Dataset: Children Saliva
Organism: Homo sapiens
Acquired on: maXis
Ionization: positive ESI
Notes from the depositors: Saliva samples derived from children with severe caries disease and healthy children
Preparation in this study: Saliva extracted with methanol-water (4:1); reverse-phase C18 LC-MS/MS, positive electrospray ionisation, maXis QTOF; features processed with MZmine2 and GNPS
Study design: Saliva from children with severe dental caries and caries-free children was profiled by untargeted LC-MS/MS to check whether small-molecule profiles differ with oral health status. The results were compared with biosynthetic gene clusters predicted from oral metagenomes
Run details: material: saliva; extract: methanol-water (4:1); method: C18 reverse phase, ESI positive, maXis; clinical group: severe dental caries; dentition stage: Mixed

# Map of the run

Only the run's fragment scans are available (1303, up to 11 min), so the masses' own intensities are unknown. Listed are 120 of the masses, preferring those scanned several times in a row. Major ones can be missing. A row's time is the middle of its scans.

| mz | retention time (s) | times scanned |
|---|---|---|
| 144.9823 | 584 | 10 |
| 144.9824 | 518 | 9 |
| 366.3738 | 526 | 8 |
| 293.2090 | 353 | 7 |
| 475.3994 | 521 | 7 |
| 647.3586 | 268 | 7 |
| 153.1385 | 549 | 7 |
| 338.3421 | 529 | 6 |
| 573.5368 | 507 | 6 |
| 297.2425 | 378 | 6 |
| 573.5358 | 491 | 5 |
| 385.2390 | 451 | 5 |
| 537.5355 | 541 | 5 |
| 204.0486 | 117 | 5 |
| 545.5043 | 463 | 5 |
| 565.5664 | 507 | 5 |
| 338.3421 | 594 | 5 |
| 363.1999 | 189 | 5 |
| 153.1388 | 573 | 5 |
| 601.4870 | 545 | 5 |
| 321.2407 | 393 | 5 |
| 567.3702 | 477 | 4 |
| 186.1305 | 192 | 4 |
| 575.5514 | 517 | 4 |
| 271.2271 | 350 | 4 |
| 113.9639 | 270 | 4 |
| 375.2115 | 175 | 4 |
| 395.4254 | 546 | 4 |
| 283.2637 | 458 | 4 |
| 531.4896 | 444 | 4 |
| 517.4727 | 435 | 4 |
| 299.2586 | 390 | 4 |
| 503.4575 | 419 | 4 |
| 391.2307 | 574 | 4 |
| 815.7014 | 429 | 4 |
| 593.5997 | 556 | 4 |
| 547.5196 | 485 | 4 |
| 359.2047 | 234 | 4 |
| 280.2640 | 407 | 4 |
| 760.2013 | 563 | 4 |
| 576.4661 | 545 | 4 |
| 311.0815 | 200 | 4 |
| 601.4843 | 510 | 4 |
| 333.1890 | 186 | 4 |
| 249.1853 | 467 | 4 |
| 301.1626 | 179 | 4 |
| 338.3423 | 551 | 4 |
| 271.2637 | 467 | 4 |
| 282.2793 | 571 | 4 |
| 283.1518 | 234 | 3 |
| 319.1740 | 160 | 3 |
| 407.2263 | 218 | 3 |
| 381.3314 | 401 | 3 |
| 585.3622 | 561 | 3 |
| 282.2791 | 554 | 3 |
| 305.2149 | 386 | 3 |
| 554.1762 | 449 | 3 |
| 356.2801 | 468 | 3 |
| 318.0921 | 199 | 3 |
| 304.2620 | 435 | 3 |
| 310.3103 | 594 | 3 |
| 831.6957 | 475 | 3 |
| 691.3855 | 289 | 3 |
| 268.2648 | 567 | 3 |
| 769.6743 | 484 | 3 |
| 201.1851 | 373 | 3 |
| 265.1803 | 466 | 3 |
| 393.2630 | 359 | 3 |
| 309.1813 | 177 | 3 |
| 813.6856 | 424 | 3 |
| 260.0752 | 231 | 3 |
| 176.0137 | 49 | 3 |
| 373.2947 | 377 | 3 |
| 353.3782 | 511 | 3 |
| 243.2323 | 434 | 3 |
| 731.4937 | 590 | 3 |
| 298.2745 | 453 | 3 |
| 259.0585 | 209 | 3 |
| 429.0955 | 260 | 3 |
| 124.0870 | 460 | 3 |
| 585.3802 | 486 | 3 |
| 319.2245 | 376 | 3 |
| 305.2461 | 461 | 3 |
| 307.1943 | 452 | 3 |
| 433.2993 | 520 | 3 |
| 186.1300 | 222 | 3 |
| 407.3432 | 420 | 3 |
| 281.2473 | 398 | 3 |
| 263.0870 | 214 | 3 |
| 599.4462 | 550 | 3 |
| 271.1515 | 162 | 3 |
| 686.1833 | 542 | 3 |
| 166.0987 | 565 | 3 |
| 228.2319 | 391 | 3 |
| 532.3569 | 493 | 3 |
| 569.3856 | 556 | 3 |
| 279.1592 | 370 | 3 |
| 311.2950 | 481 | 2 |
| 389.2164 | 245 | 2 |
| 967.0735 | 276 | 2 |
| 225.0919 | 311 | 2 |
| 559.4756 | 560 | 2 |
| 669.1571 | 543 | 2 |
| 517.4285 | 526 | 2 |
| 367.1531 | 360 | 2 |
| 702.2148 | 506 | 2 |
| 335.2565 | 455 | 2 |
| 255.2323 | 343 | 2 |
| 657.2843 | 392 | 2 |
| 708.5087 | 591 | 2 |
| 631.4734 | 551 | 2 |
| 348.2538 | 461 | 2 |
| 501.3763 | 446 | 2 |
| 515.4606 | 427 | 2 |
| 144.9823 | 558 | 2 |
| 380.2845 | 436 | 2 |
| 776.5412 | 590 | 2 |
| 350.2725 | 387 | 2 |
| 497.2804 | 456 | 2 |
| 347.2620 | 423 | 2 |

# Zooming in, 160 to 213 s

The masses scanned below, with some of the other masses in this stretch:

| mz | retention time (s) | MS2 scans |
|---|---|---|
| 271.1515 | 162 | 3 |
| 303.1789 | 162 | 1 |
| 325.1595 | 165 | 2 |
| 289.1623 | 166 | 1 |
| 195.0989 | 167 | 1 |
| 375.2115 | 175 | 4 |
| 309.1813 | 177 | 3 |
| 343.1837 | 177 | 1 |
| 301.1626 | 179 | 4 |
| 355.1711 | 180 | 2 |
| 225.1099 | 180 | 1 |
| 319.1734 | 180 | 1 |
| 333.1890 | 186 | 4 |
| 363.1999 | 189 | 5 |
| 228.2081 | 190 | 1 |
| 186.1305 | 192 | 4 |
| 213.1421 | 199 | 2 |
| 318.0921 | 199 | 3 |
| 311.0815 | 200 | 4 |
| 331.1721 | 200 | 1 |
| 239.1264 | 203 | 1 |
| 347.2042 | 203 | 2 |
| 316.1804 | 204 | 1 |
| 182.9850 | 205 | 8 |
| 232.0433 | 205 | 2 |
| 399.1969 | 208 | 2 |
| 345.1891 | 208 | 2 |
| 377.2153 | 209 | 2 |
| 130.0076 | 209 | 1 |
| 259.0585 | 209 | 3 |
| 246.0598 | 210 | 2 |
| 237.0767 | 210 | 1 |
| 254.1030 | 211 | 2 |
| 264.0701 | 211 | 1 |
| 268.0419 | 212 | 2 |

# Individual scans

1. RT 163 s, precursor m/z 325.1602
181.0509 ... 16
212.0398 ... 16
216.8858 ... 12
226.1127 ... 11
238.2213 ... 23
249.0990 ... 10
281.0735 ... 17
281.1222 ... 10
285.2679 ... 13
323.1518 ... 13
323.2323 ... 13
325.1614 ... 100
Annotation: Best ion formula, uncertain: C11H22N6NaO4+. Another ion of the same compound would help confirm this.

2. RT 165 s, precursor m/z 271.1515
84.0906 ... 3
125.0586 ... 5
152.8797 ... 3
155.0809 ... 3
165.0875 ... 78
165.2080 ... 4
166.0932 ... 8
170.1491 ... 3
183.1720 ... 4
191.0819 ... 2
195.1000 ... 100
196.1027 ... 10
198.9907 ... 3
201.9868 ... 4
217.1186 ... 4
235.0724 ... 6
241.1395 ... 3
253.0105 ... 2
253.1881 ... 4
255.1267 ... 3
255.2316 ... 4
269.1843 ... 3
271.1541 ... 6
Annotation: Best ion formula, uncertain: C10H19N6O3+. Another ion of the same compound would help confirm this.
Fragment ions:
- 165.0875 C6H9N6+ (loss of C4H10O3)
- 271.1541 precursor

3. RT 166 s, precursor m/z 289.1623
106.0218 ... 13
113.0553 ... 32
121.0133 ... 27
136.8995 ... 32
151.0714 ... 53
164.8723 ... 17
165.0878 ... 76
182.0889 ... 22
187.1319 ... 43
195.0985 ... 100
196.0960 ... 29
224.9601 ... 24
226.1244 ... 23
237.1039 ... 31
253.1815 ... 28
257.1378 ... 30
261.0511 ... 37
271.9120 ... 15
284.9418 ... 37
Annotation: Tentatively COCN(CO)c1nc(N)nc(N(COC)COC)n1 (C10H20N6O4, [M+H]+).
Fragment ions:
- 121.0133 C4HN4O+
- 165.0878 C5H13N2O4+ (loss of C5H8N4)
- 195.0985 C7H11N6O+
- 196.0960 C8H12N4O2+•
Candidates for C10H20N6O4 [M+H]+, with the chance of each:
- COCN(CO)c1nc(N)nc(N(COC)COC)n1 (0.58)
- not listed (0.42)

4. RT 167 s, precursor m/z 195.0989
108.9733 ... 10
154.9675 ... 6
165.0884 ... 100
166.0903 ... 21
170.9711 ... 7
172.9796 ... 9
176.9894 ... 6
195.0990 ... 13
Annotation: Best ion formula, uncertain: C9H16NaO3+. A better scan would help confirm this.
Fragment ions:
- 165.0884 C8H14NaO2+ (loss of CH2O)
- 195.0990 precursor

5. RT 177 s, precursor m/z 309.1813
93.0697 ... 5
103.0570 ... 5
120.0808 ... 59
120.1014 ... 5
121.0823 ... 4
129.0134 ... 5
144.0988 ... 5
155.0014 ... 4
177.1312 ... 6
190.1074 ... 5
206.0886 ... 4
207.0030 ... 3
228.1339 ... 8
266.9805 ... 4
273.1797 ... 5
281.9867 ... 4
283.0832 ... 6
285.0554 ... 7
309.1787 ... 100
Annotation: [M+H]+ of C16H24N2O4; a weak lead is Bestatin, CC(C)CC(NC(=O)C(O)C(N)Cc1ccccc1)C(=O)O or something close to it. Class: Carboxylic acids and derivatives.
Fragment ions:
- 93.0697 C7H9+
- 120.0808 C8H10N+ (loss of C8H15NO4)
- 120.1014 C5H14NO2+ (loss of C11H11NO2)
- 190.1074 C8H16NO4+ (loss of C8H9N)
- 309.1787 precursor
Candidates for C16H24N2O4 [M+H]+, with the chance of each:
- Bestatin, CC(C)CC(NC(=O)C(O)C(N)Cc1ccccc1)C(=O)O (0.44)
- CON(C)C(=O)C(Cc1ccccc1)NC(=O)OC(C)(C)C (0.04)
- not listed (0.52)

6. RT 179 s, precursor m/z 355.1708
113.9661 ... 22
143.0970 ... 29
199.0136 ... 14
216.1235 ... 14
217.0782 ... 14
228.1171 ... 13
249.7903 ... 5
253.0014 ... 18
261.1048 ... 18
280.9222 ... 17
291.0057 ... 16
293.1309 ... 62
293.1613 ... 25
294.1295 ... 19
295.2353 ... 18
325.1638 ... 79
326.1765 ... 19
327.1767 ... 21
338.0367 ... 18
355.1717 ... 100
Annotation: Ion formula C12H24N6NaO5+; adduct and structure open. Another ion of the same compound would help confirm this.

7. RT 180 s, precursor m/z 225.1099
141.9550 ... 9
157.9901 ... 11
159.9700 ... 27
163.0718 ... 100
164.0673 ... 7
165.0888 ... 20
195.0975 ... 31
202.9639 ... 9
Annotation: Ion formula C10H18NaO4+; adduct and structure open. A better scan would help confirm this.
Fragment ions:
- 163.0718 C8H12NaO2+ (loss of C2H6O2)
- 165.0888 C8H14NaO2+ (loss of C2H4O2)

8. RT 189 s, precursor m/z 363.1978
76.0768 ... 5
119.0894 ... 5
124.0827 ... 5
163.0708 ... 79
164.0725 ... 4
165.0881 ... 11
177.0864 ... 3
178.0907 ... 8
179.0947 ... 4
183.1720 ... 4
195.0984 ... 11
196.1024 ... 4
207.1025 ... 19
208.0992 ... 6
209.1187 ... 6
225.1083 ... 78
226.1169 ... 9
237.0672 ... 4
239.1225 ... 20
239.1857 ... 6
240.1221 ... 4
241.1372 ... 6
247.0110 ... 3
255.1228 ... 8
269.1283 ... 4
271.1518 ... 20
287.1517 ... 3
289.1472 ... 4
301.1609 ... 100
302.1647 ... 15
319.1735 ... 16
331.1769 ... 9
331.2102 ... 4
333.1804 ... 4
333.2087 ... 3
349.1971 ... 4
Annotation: Ion C13H27N6O6+, likely [M+H]+ of C13H26N6O6; structure open.
Fragment ions:
- 163.0708 C5H11N2O4+
- 165.0881 C6H9N6+
- 225.1083 C7H17N2O6+ (loss of C6H10N4)
- 239.1225 C8H19N2O6+ (loss of C5H8N4)
- 239.1857 C12H23N4O+ (loss of CH4N2O5)
- 271.1518 C10H19N6O3+ (loss of C3H8O3)
- 301.1609 C11H21N6O4+ (loss of C2H6O2)
Candidates for C13H26N6O6 [M+H]+, with the chance of each:
- COCN(CO)c1nc(N(CO)COC)nc(N(COC)COC)n1 (0.51)
- COCN(COC)c1nc(N(CO)CO)nc(N(COC)COC)n1 (0.08)
- not listed (0.41)

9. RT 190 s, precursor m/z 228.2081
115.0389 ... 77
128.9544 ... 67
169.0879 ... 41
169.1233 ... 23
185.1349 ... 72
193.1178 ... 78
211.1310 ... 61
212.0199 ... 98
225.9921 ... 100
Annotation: Formula: undetermined. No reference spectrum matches.

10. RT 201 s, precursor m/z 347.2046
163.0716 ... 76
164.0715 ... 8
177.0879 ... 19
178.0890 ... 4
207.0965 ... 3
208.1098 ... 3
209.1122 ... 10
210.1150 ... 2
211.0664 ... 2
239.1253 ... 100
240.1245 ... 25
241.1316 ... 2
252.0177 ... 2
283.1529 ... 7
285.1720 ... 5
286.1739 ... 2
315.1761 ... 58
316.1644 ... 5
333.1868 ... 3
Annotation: Tentatively COCNc1nc(N(COC)COC)nc(N(COC)COC)n1 (C13H26N6O5, [M+H]+). Class: Triazines.
Fragment ions:
- 164.0715 C9H10NO2+
- 209.1122 C7H17N2O5+ (loss of C6H10N4)
- 239.1253 C11H17N3O3+•
- 315.1761 C12H23N6O4+ (loss of CH4O)
Candidates for C13H26N6O5 [M+H]+, with the chance of each:
- COCNc1nc(N(COC)COC)nc(N(COC)COC)n1 (0.67)
- not listed (0.33)

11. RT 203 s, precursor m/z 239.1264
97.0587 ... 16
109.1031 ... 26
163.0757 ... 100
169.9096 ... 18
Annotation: Best ion formula, uncertain: C11H20NaO4+. A better scan would help confirm this.

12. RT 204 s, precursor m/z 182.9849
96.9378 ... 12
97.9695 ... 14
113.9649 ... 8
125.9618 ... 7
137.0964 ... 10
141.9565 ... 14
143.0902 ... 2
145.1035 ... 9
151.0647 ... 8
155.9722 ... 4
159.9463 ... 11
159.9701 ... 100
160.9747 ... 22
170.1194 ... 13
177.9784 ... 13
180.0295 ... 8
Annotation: Likely inorganic or metal-containing ion.

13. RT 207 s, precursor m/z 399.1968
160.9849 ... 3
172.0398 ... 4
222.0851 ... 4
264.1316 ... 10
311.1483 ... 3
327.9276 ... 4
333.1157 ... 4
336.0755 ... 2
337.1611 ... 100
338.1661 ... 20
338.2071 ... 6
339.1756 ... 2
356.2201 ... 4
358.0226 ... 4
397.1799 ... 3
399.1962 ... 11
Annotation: Best ion formula, uncertain: C14H28N6NaO6+.

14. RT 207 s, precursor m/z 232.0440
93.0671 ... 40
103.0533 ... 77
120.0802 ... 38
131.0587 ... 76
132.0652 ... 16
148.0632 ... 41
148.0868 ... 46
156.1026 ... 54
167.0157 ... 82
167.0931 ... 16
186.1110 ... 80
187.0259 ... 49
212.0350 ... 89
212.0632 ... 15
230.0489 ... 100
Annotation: By mass alone: 132.0652 C5H10NO3+. Formula: undetermined. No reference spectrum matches.

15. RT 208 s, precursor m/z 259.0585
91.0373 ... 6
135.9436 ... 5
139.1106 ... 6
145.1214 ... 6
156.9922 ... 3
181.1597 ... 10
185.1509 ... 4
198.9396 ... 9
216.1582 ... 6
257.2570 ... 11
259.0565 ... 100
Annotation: Best ion formula, uncertain: C12H12NaO5+. Another ion of the same compound would help confirm this.

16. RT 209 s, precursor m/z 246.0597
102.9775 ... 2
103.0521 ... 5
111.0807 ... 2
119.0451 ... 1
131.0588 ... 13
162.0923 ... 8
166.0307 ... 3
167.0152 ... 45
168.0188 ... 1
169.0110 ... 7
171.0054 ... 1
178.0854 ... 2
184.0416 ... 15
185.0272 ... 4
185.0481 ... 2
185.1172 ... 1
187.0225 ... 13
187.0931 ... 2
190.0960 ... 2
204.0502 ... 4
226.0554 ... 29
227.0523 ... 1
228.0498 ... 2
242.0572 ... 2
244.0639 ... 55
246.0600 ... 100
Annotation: Ion formula C10H13FNO3S+; adduct and structure open.

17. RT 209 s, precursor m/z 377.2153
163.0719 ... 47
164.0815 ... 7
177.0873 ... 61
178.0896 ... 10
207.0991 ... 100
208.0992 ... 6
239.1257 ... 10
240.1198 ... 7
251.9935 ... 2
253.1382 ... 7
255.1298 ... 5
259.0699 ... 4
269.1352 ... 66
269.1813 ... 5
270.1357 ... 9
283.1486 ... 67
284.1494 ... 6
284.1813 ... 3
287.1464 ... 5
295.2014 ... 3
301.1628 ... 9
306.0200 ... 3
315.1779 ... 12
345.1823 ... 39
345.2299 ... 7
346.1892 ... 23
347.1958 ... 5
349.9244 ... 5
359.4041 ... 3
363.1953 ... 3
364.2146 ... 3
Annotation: [M+H]+ of C14H28N6O6; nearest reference c1(N(COC)COC)nc(N(CO)COC)nc(N(COC)COC)n1, or a close isomer.
Fragment ions:
- 207.0991 C8H11N6O+
- 253.1382 C9H21N2O6+ (loss of C5H8N4)
- 269.1352 C12H19N3O4+•
- 287.1464 C10H19N6O4+ (loss of C4H10O2)
- 301.1628 C11H21N6O4+ (loss of C3H8O2)

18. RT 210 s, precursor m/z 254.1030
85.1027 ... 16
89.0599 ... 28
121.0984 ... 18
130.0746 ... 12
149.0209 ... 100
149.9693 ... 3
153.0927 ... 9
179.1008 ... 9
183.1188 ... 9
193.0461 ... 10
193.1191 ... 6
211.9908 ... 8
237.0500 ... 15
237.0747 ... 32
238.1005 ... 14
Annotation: Best ion formula, uncertain: C12H16NO5+. Some main peaks are unassigned, so the spectrum may be mixed.

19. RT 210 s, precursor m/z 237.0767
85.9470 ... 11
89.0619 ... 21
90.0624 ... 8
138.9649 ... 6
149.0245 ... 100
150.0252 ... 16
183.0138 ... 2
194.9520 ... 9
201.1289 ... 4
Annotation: Ion formula C12H13O5+; adduct and structure open. A better scan would help confirm this.

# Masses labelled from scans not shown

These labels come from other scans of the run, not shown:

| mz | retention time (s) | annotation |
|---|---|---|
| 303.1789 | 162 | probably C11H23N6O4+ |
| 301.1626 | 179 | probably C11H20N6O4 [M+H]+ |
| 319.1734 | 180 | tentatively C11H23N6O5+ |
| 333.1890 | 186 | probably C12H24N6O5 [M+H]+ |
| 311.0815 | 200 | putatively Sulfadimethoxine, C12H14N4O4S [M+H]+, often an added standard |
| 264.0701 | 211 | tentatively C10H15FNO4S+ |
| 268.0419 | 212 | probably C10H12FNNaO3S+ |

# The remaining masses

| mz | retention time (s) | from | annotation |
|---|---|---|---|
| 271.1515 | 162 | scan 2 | tentatively C10H19N6O3+ |
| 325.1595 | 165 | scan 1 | tentatively C11H22N6NaO4+ |
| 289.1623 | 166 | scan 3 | tentatively COCN(CO)c1nc(N)nc(N(COC)COC)n1, C10H20N6O4 [M+H]+, usually a lab contaminant |
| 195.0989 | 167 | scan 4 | tentatively C9H16NaO3+ |
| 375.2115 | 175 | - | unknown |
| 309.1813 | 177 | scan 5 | tentatively Bestatin or an isomer, C16H24N2O4 [M+H]+ |
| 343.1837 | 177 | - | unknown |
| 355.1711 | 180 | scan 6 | probably C12H24N6NaO5+ |
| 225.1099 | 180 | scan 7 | probably C10H18NaO4+ |
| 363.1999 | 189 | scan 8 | probably C13H26N6O6 [M+H]+ |
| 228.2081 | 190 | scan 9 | unknown |
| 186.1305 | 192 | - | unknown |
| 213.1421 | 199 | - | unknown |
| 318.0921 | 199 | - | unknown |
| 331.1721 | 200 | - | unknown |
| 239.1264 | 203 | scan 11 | tentatively C11H20NaO4+ |
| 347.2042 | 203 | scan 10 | tentatively COCNc1nc(N(COC)COC)nc(N(COC)COC)n1, C13H26N6O5 [M+H]+, usually a lab contaminant |
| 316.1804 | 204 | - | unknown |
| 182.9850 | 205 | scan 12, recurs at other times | probably an inorganic or metal-containing ion (perhaps background, or a peak's tail) |
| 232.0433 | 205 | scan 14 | unknown |
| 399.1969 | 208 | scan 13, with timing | probably [M+Na]+ of the molecule that gives 377.2153 (tentatively COCN(CO)c1nc(N(COC)COC)nc(N(COC)COC)n1 or an isomer), usually a lab contaminant |
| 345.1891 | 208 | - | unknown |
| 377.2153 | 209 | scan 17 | tentatively COCN(CO)c1nc(N(COC)COC)nc(N(COC)COC)n1 or an isomer, C14H28N6O6 [M+H]+, usually a lab contaminant |
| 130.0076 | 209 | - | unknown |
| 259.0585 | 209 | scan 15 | tentatively C12H12NaO5+ |
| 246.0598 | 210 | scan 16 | probably C10H13FNO3S+ |
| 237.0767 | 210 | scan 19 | probably C12H13O5+ |
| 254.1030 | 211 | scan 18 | tentatively C12H16NO5+ (the spectrum may be mixed) |

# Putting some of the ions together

- At 209 s, 2 masses probably come from one molecule, tentatively COCN(CO)c1nc(N(COC)COC)nc(N(COC)COC)n1 or an isomer (C14H28N6O6), usually a lab contaminant: 377.2153 [M+H]+ and 399.1969 [M+Na]+.